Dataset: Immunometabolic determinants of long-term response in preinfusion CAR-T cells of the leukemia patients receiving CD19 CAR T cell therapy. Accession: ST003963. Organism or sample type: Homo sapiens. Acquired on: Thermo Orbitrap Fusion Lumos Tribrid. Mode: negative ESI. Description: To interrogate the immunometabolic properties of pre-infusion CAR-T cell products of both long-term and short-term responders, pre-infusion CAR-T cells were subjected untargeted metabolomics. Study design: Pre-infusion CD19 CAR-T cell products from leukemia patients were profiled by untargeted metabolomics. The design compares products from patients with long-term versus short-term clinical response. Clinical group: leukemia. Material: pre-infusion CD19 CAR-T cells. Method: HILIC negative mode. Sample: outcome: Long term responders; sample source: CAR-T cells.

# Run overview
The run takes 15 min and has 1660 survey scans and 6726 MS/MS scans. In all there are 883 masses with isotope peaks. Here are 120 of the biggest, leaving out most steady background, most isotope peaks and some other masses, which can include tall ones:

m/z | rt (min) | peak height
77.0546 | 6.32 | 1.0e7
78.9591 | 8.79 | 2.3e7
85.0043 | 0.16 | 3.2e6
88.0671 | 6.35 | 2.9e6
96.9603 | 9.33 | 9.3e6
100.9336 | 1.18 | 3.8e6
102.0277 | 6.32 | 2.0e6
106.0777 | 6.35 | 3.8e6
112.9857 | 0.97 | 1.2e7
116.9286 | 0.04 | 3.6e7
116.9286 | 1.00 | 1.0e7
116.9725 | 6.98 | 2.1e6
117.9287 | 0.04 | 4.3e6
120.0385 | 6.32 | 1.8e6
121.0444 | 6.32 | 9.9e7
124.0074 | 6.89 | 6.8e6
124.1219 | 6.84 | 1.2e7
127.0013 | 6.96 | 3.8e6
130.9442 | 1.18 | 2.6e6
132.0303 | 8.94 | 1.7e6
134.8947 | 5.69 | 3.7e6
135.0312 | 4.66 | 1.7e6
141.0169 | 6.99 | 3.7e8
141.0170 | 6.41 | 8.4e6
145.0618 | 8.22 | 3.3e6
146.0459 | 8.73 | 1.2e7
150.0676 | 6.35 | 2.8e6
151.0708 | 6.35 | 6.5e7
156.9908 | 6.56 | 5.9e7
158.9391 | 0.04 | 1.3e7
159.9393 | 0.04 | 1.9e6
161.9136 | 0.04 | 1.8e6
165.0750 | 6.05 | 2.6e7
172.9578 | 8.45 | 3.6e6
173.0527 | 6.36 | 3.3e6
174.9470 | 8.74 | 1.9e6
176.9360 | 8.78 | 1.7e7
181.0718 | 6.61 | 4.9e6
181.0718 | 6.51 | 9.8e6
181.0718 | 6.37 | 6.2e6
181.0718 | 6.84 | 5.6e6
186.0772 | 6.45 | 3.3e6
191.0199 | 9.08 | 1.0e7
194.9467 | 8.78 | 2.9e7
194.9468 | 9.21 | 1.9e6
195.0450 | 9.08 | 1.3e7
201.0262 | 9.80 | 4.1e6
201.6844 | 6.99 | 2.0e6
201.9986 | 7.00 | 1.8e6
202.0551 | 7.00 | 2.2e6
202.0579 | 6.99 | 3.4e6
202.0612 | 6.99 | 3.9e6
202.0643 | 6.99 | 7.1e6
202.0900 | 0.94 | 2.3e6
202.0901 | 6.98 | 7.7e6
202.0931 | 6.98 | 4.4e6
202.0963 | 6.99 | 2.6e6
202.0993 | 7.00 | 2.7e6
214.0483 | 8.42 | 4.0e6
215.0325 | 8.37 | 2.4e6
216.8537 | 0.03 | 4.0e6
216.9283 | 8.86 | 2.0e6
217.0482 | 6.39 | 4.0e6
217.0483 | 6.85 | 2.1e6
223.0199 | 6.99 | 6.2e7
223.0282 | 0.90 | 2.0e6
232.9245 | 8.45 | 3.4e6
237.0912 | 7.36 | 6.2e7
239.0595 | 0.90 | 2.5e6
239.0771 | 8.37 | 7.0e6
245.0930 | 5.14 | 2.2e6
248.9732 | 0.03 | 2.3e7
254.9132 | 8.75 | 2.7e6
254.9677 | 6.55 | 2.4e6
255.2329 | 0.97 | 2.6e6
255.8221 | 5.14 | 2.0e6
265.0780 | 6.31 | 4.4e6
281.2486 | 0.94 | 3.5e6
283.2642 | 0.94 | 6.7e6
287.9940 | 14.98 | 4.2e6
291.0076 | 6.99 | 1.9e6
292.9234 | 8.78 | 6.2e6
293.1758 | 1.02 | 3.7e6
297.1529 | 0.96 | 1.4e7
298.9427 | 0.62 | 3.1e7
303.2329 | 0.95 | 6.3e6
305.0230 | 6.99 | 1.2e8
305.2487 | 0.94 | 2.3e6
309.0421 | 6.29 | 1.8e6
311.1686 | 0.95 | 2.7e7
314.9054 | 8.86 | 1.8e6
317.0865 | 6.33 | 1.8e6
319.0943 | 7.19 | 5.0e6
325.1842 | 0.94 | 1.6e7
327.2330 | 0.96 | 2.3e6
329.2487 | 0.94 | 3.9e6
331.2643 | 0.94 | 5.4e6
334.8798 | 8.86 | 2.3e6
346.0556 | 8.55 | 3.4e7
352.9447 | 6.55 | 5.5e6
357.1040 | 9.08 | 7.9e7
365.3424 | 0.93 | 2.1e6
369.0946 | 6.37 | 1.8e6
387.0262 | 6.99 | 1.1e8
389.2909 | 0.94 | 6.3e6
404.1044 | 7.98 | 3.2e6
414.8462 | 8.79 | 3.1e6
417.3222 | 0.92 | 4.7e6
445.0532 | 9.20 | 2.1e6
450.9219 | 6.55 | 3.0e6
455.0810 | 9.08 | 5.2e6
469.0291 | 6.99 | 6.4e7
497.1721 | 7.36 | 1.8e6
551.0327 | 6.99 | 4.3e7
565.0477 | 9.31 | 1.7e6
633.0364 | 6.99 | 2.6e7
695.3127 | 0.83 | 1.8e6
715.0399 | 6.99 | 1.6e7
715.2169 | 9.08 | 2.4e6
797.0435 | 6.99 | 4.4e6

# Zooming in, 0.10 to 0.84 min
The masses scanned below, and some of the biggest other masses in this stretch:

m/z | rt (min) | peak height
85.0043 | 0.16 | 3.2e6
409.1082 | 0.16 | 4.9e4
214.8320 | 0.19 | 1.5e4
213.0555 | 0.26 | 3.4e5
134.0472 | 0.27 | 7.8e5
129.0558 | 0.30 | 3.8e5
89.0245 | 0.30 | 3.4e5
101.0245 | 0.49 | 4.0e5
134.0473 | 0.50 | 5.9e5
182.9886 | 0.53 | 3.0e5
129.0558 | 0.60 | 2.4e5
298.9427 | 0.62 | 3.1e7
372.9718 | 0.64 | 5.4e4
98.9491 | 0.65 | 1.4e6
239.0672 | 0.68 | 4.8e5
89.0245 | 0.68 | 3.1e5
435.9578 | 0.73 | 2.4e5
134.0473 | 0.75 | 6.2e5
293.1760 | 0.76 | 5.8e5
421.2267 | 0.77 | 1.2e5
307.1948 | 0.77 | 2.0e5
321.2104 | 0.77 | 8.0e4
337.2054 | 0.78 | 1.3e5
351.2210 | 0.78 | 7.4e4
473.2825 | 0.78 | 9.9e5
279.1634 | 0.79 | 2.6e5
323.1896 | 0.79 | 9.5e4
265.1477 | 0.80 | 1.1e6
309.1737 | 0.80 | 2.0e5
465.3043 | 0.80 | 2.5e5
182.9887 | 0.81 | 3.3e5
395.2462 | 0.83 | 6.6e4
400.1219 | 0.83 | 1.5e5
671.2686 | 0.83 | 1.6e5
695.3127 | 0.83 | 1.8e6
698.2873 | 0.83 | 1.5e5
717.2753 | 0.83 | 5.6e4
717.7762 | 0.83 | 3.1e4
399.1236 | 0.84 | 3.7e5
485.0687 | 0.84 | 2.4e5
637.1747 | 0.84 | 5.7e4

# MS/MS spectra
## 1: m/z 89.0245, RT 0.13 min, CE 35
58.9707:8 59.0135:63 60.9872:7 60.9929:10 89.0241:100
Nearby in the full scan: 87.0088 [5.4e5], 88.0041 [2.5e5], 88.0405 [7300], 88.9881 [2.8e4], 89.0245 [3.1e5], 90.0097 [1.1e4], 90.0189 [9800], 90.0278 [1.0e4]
Ion C3H5O3-, likely [M-H]- of C3H6O3; structure open.
Possible structures for C3H6O3 [M-H]- (probability):
- 3-hydroxypropionic acid, O=C(O)CCO: 16%
- Methoxyacetic acid, COCC(=O)O: 5%
- 2-(hydroxymethyl)oxiran-2-ol, OCC1(O)CO1: 4%
- 2-methyloxirane-2,3-diol, CC1(O)OC1O: 4%
- oxetane-2,2-diol, OC1(O)CCO1: 4%
- none of these: 67%
Peak assignments:
- 59.0135: C2H3O2- (loss of CH2O)
- 60.9929: CHO3- (loss of C2H4)
- 89.0241: C3H5O3- precursor

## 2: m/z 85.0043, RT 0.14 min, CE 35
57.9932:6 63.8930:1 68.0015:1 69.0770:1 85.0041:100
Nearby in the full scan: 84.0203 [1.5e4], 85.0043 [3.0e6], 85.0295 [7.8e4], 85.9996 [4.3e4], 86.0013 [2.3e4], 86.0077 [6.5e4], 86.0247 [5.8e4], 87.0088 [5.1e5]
Ion C2HN2O2-, likely [M-H]- of C2H2N2O2; structure open.
Peak assignments:
- 57.9932: CNO2- (loss of HCN)
- 68.0015: C2N2O-•
- 85.0041: C2HN2O2- precursor

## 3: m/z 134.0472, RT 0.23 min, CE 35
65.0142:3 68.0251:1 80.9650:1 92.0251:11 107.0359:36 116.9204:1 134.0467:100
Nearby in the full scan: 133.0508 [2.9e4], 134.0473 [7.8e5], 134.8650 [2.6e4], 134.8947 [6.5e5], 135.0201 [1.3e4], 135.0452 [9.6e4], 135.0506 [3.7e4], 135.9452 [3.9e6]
Best structure, with high confidence: Adenine, Nc1nc[nH]c2ncnc1-2 (C5H5N5, [M-H]-).
Possible structures for C5H5N5 [M-H]- (probability):
- Adenine, Nc1nc[nH]c2ncnc1-2: 95%
- none of these: 5%
Peak assignments:
- 65.0142: C3HN2- (loss of C2H3N3)
- 92.0251: C4H2N3- (loss of CH2N2)
- 107.0359: C4H3N4- (loss of HCN)
- 134.0467: C5H4N5- precursor

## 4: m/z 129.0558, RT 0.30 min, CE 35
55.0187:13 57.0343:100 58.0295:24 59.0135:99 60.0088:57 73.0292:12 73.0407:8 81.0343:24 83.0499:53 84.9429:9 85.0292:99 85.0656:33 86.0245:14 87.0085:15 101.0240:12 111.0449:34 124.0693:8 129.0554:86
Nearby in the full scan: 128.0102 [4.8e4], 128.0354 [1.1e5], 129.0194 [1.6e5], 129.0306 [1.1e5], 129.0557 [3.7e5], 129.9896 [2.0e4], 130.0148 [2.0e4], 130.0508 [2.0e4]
Ion formula C6H9O3-; adduct and structure open.
Peak assignments:
- 55.0187: C3H3O- (loss of C3H6O2)
- 57.0343: C3H5O- (loss of C3H4O2)
- 59.0135: C2H3O2- (loss of C4H6O)
- 73.0292: C3H5O2- (loss of C3H4O)
- 81.0343: C5H5O- (loss of CH4O2)
- 83.0499: C5H7O- (loss of CH2O2)
- 85.0292: C4H5O2- (loss of C2H4O)
- 85.0656: C5H9O- (loss of CO2)
- 87.0085: C3H3O3- (loss of C3H6)
- 101.0240: C4H5O3- (loss of C2H4)
- 111.0449: C6H7O2- (loss of H2O)
- 129.0554: C6H9O3- precursor

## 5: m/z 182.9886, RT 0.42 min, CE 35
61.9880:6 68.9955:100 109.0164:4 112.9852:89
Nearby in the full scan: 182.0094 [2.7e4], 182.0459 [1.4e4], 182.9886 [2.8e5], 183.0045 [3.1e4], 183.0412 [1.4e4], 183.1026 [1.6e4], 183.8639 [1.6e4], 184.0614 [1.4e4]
Ion formula C3HF6O2-; adduct and structure open. Likely class: Organooxygen compounds.
Peak assignments:
- 68.9955: CF3- (loss of C2HF3O2)
- 112.9852: C2F3O2- (loss of CHF3)

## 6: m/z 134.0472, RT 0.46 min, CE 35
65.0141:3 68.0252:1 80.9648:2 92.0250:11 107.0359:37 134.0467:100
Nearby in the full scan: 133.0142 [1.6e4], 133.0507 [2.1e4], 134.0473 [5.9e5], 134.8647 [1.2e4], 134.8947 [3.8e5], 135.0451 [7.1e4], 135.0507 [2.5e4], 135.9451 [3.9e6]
Putatively Adenine (C5H5N5, [M-H]-): Nc1ncnc2[nH]cnc12. (Organoheterocyclic compounds > Imidazopyrimidines).
Peak assignments:
- 65.0141: C3HN2- (loss of C2H3N3)
- 92.0250: C4H2N3- (loss of CH2N2)
- 107.0359: C4H3N4- (loss of HCN)
- 134.0467: C5H4N5- precursor

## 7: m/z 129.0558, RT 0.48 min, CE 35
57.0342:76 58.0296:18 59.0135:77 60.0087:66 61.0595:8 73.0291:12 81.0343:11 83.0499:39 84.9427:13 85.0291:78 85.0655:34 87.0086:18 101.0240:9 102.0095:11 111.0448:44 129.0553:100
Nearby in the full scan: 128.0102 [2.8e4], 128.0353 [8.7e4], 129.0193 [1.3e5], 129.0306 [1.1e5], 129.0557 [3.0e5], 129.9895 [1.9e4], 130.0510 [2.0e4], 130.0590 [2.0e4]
Ion formula C6H9O3-; adduct and structure open.
Peak assignments:
- 57.0342: C3H5O- (loss of C3H4O2)
- 59.0135: C2H3O2- (loss of C4H6O)
- 73.0291: C3H5O2- (loss of C3H4O)
- 81.0343: C5H5O- (loss of CH4O2)
- 83.0499: C5H7O- (loss of CH2O2)
- 85.0291: C4H5O2- (loss of C2H4O)
- 85.0655: C5H9O- (loss of CO2)
- 87.0086: C3H3O3- (loss of C3H6)
- 101.0240: C4H5O3- (loss of C2H4)
- 111.0448: C6H7O2- (loss of H2O)
- 129.0553: C6H9O3- precursor

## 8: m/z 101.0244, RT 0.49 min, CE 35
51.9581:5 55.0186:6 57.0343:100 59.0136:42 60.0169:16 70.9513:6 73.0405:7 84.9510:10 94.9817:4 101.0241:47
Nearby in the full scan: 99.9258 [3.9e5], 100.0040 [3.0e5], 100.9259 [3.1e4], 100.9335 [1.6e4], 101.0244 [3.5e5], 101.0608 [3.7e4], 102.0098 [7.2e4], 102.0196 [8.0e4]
Ion formula C4H5O3-; adduct and structure open.
Peak assignments:
- 55.0186: C3H3O- (loss of CH2O2)
- 57.0343: C3H5O- (loss of CO2)
- 59.0136: C2H3O2- (loss of C2H2O)
- 101.0241: C4H5O3- precursor

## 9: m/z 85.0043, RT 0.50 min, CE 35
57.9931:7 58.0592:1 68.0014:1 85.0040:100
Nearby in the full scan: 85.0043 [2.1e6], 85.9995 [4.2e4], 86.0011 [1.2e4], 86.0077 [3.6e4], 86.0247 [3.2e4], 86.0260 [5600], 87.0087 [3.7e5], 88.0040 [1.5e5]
Ion C2HN2O2-, likely [M-H]- of C2H2N2O2; structure open.
Possible structures for C2H2N2O2 [M-H]- (probability):
- 1-cyano-N-hydroxyformamide, N#CC(=O)NO: 10%
- none of these: 90%
Peak assignments:
- 57.9931: CNO2- (loss of HCN)
- 68.0014: C2N2O-•
- 85.0040: C2HN2O2- precursor

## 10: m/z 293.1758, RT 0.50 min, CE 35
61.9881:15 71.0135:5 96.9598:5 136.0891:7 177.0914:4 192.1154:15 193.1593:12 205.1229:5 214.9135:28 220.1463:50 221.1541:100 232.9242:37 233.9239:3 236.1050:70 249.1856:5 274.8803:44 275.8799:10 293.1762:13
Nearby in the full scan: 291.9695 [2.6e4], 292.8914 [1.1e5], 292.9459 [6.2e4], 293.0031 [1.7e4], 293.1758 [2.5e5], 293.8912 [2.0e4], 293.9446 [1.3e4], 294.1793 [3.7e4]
Ion formula C17H25O4-; adduct and structure open. Likely class: Prenol lipids.
Peak assignments:
- 71.0135: C3H3O2-
- 177.0914: C11H13O2- (loss of C6H12O2)
- 192.1154: C12H16O2-•
- 193.1593: C13H21O- (loss of C4H4O3)
- 205.1229: C13H17O2- (loss of C4H8O2)
- 220.1463: C14H20O2-•
- 221.1541: C14H21O2- (loss of C3H4O2)
- 236.1050: C13H16O4-•
- 249.1856: C16H25O2- (loss of CO2)
- 293.1762: C17H25O4- precursor

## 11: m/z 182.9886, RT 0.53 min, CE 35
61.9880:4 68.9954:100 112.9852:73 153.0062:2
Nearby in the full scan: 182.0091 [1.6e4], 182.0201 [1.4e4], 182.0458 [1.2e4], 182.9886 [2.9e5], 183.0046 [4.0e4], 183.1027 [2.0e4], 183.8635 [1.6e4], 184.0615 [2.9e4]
Ion formula C3HF6O2-; adduct and structure open. Likely class: Organooxygen compounds.
Peak assignments:
- 68.9954: CF3- (loss of C2HF3O2)
- 112.9852: C2F3O2- (loss of CHF3)

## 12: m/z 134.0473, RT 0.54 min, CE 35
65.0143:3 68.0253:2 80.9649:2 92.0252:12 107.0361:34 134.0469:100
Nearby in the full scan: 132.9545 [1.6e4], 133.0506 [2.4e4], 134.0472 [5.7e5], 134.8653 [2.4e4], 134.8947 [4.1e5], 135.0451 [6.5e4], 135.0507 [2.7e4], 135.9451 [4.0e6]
Best structure, with high confidence: Adenine, Nc1nc[nH]c2ncnc1-2 (C5H5N5, [M-H]-).
Possible structures for C5H5N5 [M-H]- (probability):
- Adenine, Nc1nc[nH]c2ncnc1-2: 95%
- none of these: 5%
Peak assignments:
- 65.0143: C3HN2- (loss of C2H3N3)
- 92.0252: C4H2N3- (loss of CH2N2)
- 107.0361: C4H3N4- (loss of HCN)
- 134.0469: C5H4N5- precursor

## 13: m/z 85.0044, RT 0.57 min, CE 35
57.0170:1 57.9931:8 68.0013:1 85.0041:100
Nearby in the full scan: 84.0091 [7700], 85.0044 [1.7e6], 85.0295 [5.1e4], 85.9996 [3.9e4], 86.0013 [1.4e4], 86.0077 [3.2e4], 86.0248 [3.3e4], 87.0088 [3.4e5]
Ion C2HN2O2-, likely [M-H]- of C2H2N2O2; structure open.
Possible structures for C2H2N2O2 [M-H]- (probability):
- 1-cyano-N-hydroxyformamide, N#CC(=O)NO: 14%
- none of these: 86%
Peak assignments:
- 57.9931: CNO2- (loss of HCN)
- 68.0013: C2N2O-•
- 85.0041: C2HN2O2- precursor

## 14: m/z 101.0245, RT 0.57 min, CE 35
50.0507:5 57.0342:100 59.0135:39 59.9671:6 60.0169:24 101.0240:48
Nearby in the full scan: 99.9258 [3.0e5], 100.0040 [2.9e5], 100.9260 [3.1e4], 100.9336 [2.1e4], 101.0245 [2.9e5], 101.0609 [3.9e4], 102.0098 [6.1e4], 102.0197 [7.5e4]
Ion formula C4H5O3-; adduct and structure open.
Peak assignments:
- 57.0342: C3H5O- (loss of CO2)
- 59.0135: C2H3O2- (loss of C2H2O)
- 101.0240: C4H5O3- precursor

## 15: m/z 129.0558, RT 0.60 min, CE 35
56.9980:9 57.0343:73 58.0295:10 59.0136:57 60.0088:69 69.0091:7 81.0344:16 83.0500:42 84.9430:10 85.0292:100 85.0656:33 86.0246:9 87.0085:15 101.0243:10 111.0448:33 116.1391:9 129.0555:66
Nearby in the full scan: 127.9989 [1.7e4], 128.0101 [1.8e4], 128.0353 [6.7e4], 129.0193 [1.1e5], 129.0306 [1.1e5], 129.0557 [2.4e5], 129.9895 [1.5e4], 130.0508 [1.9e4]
Ion formula C6H9O3-; adduct and structure open.
Peak assignments:
- 56.9980: C2HO2- (loss of C4H8O)
- 57.0343: C3H5O- (loss of C3H4O2)
- 59.0136: C2H3O2- (loss of C4H6O)
- 81.0344: C5H5O- (loss of CH4O2)
- 83.0500: C5H7O- (loss of CH2O2)
- 85.0292: C4H5O2- (loss of C2H4O)
- 85.0656: C5H9O- (loss of CO2)
- 87.0085: C3H3O3- (loss of C3H6)
- 101.0243: C4H5O3- (loss of C2H4)
- 111.0448: C6H7O2- (loss of H2O)
- 129.0555: C6H9O3- precursor

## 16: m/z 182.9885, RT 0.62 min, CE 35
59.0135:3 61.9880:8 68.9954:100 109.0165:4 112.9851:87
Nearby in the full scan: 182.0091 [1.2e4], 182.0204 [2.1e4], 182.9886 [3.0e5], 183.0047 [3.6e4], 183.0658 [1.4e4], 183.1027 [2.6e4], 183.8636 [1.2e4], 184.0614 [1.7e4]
Ion formula C3HF6O2-; adduct and structure open. Likely class: Organooxygen compounds.
Peak assignments:
- 68.9954: CF3- (loss of C2HF3O2)
- 112.9851: C2F3O2- (loss of CHF3)

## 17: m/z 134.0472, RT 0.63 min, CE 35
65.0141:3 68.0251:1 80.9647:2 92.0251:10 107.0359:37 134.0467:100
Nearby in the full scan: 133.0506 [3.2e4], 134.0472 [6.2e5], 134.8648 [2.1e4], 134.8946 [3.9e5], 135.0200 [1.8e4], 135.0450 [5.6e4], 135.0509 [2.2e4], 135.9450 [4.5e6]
C5H5N5, seen as [M-H]-. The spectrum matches Adenine, Nc1ncnc2[nH]cnc12 (MSI level 2). Compound class: Imidazopyrimidines.
Peak assignments:
- 65.0141: C3HN2- (loss of C2H3N3)
- 92.0251: C4H2N3- (loss of CH2N2)
- 107.0359: C4H3N4- (loss of HCN)
- 134.0467: C5H4N5- precursor

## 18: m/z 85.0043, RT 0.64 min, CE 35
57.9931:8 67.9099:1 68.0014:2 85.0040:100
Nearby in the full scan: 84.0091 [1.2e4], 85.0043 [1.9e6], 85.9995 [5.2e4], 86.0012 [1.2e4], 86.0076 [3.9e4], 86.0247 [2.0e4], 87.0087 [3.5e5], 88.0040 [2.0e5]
Ion C2HN2O2-, likely [M-H]- of C2H2N2O2; structure open.
Possible structures for C2H2N2O2 [M-H]- (probability):
- 1-cyano-N-hydroxyformamide, N#CC(=O)NO: 30%
- Furoxan, [O-][n+]1ccno1: 7%
- none of these: 63%
Peak assignments:
- 57.9931: CNO2- (loss of HCN)
- 68.0014: C2N2O-•
- 85.0040: C2HN2O2- precursor

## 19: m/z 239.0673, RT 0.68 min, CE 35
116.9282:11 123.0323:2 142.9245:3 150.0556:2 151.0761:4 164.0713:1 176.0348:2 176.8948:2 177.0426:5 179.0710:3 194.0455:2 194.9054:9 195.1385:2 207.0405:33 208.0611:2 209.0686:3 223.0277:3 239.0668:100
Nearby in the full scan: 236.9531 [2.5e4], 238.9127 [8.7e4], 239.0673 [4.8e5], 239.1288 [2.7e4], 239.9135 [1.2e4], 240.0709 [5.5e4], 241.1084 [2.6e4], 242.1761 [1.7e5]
Ion C10H11N2O5-, likely [M-H]- of C10H12N2O5; structure open.
Possible structures for C10H12N2O5 [M-H]- (probability):
- Dinoterb, CC(C)(C)c1cc([N+](=O)[O-])cc([N+](=O)[O-])c1O: 49%
- 4-tert-butyl-2,6-dinitrophenol, CC(C)(C)c1cc([N+](=O)[O-])c(O)c([N+](=O)[O-])c1: 12%
- Dinoseb, CCC(C)c1cc([N+](=O)[O-])cc([N+](=O)[O-])c1O: 6%
- none of these: 33%
Peak assignments:
- 150.0556: C8H8NO2- (loss of C2H3NO3)
- 151.0761: C9H11O2- (loss of CN2O3)
- 164.0713: C9H10NO2- (loss of CHNO3)
- 176.0348: C9H6NO3- (loss of CH5NO2)
- 177.0426: C9H7NO3-•
- 194.0455: C9H8NO4- (loss of CH3NO)
- 207.0405: C9H7N2O4- (loss of CH4O)
- 239.0668: C10H11N2O5- precursor

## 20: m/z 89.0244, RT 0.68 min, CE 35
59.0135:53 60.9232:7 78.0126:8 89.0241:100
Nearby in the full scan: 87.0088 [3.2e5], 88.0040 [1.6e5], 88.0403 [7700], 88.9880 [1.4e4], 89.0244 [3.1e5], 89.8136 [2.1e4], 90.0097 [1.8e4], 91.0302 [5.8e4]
Ion C3H5O3-, likely [M-H]- of C3H6O3; structure open.
Possible structures for C3H6O3 [M-H]- (probability):
- 3-hydroxypropionic acid, O=C(O)CCO: 36%
- Methoxyacetic acid, COCC(=O)O: 14%
- 3-(hydroxymethyl)oxiran-2-ol, OCC1OC1O: 7%
- none of these: 43%
Peak assignments:
- 59.0135: C2H3O2- (loss of CH2O)
- 89.0241: C3H5O3- precursor

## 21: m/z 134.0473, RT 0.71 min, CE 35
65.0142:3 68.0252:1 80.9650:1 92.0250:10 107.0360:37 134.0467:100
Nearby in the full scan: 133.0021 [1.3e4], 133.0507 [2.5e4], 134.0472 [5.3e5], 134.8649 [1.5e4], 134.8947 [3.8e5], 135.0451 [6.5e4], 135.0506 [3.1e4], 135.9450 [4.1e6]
Best structure, with high confidence: Adenine, Nc1nc[nH]c2ncnc1-2 (C5H5N5, [M-H]-).
Possible structures for C5H5N5 [M-H]- (probability):
- Adenine, Nc1nc[nH]c2ncnc1-2: 95%
- none of these: 5%
Peak assignments:
- 65.0142: C3HN2- (loss of C2H3N3)
- 92.0250: C4H2N3- (loss of CH2N2)
- 107.0360: C4H3N4- (loss of HCN)
- 134.0467: C5H4N5- precursor

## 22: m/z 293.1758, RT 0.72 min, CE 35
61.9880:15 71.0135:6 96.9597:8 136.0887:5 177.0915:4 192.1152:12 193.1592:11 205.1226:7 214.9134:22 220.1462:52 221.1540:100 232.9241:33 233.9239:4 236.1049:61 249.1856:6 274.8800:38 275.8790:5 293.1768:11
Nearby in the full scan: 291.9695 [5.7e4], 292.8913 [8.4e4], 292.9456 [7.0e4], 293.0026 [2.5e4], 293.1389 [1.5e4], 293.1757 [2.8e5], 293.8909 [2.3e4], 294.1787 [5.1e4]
Ion formula C17H25O4-; adduct and structure open. Likely class: Prenol lipids.
Peak assignments:
- 71.0135: C3H3O2-
- 177.0915: C11H13O2- (loss of C6H12O2)
- 192.1152: C12H16O2-•
- 193.1592: C13H21O- (loss of C4H4O3)
- 205.1226: C13H17O2- (loss of C4H8O2)
- 220.1462: C14H20O2-•
- 221.1540: C14H21O2- (loss of C3H4O2)
- 236.1049: C13H16O4-•
- 249.1856: C16H25O2- (loss of CO2)
- 293.1768: C17H25O4- precursor

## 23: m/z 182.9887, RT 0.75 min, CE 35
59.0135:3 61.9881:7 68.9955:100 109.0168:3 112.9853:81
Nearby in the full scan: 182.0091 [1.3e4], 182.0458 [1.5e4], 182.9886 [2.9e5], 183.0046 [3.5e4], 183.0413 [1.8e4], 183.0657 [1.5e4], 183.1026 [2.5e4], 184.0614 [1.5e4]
Ion formula C3HF6O2-; adduct and structure open. Likely class: Organooxygen compounds.
Peak assignments:
- 68.9955: CF3- (loss of C2HF3O2)
- 112.9853: C2F3O2- (loss of CHF3)

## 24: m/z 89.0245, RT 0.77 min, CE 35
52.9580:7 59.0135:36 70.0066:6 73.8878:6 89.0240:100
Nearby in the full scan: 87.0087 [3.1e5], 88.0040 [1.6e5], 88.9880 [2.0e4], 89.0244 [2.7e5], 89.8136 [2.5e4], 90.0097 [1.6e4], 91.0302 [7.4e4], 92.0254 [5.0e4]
Ion C3H5O3-, likely [M-H]- of C3H6O3; structure open.
Possible structures for C3H6O3 [M-H]- (probability):
- 3-hydroxypropionic acid, O=C(O)CCO: 36%
- Methoxyacetic acid, COCC(=O)O: 14%
- none of these: 50%
Peak assignments:
- 59.0135: C2H3O2- (loss of CH2O)
- 89.0240: C3H5O3- precursor

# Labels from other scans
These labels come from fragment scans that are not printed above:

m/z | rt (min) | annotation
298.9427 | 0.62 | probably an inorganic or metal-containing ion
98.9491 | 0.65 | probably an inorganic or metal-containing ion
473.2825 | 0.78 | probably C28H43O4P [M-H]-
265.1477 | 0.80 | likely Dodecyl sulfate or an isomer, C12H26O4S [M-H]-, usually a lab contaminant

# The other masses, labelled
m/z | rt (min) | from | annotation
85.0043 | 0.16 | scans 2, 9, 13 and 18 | probably C2H2N2O2 [M-H]-
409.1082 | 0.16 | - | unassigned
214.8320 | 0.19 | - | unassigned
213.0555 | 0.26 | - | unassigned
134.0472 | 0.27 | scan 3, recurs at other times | Adenine, C5H5N5 [M-H]- (perhaps background, or a peak's tail)
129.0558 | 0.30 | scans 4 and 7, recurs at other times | C6H9O3- (perhaps background, or a peak's tail)
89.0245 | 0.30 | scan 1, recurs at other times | probably C3H6O3 [M-H]- (perhaps background, or a peak's tail)
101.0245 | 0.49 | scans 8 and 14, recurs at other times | C4H5O3- (perhaps background, or a peak's tail)
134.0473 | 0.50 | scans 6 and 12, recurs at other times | putatively Adenine, C5H5N5 [M-H]- (perhaps background, or a peak's tail)
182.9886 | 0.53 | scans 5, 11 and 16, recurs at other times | C3HF6O2- (perhaps background, or a peak's tail)
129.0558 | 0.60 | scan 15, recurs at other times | C6H9O3- (perhaps background, or a peak's tail)
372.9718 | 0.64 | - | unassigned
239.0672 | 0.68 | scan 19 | probably C10H12N2O5 [M-H]-
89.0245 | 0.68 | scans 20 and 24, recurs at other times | probably C3H6O3 [M-H]- (perhaps background, or a peak's tail)
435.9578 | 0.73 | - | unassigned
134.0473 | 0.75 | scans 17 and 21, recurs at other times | putatively Adenine, C5H5N5 [M-H]- (perhaps background, or a peak's tail)
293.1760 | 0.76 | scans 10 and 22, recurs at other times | C17H25O4- (perhaps background, or a peak's tail)
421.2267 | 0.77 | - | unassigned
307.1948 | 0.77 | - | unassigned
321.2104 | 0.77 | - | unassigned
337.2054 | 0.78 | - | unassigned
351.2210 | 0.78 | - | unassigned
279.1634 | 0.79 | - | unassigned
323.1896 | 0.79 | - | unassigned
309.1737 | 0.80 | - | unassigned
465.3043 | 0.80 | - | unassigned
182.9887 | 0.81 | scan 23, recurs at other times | C3HF6O2- (perhaps background, or a peak's tail)
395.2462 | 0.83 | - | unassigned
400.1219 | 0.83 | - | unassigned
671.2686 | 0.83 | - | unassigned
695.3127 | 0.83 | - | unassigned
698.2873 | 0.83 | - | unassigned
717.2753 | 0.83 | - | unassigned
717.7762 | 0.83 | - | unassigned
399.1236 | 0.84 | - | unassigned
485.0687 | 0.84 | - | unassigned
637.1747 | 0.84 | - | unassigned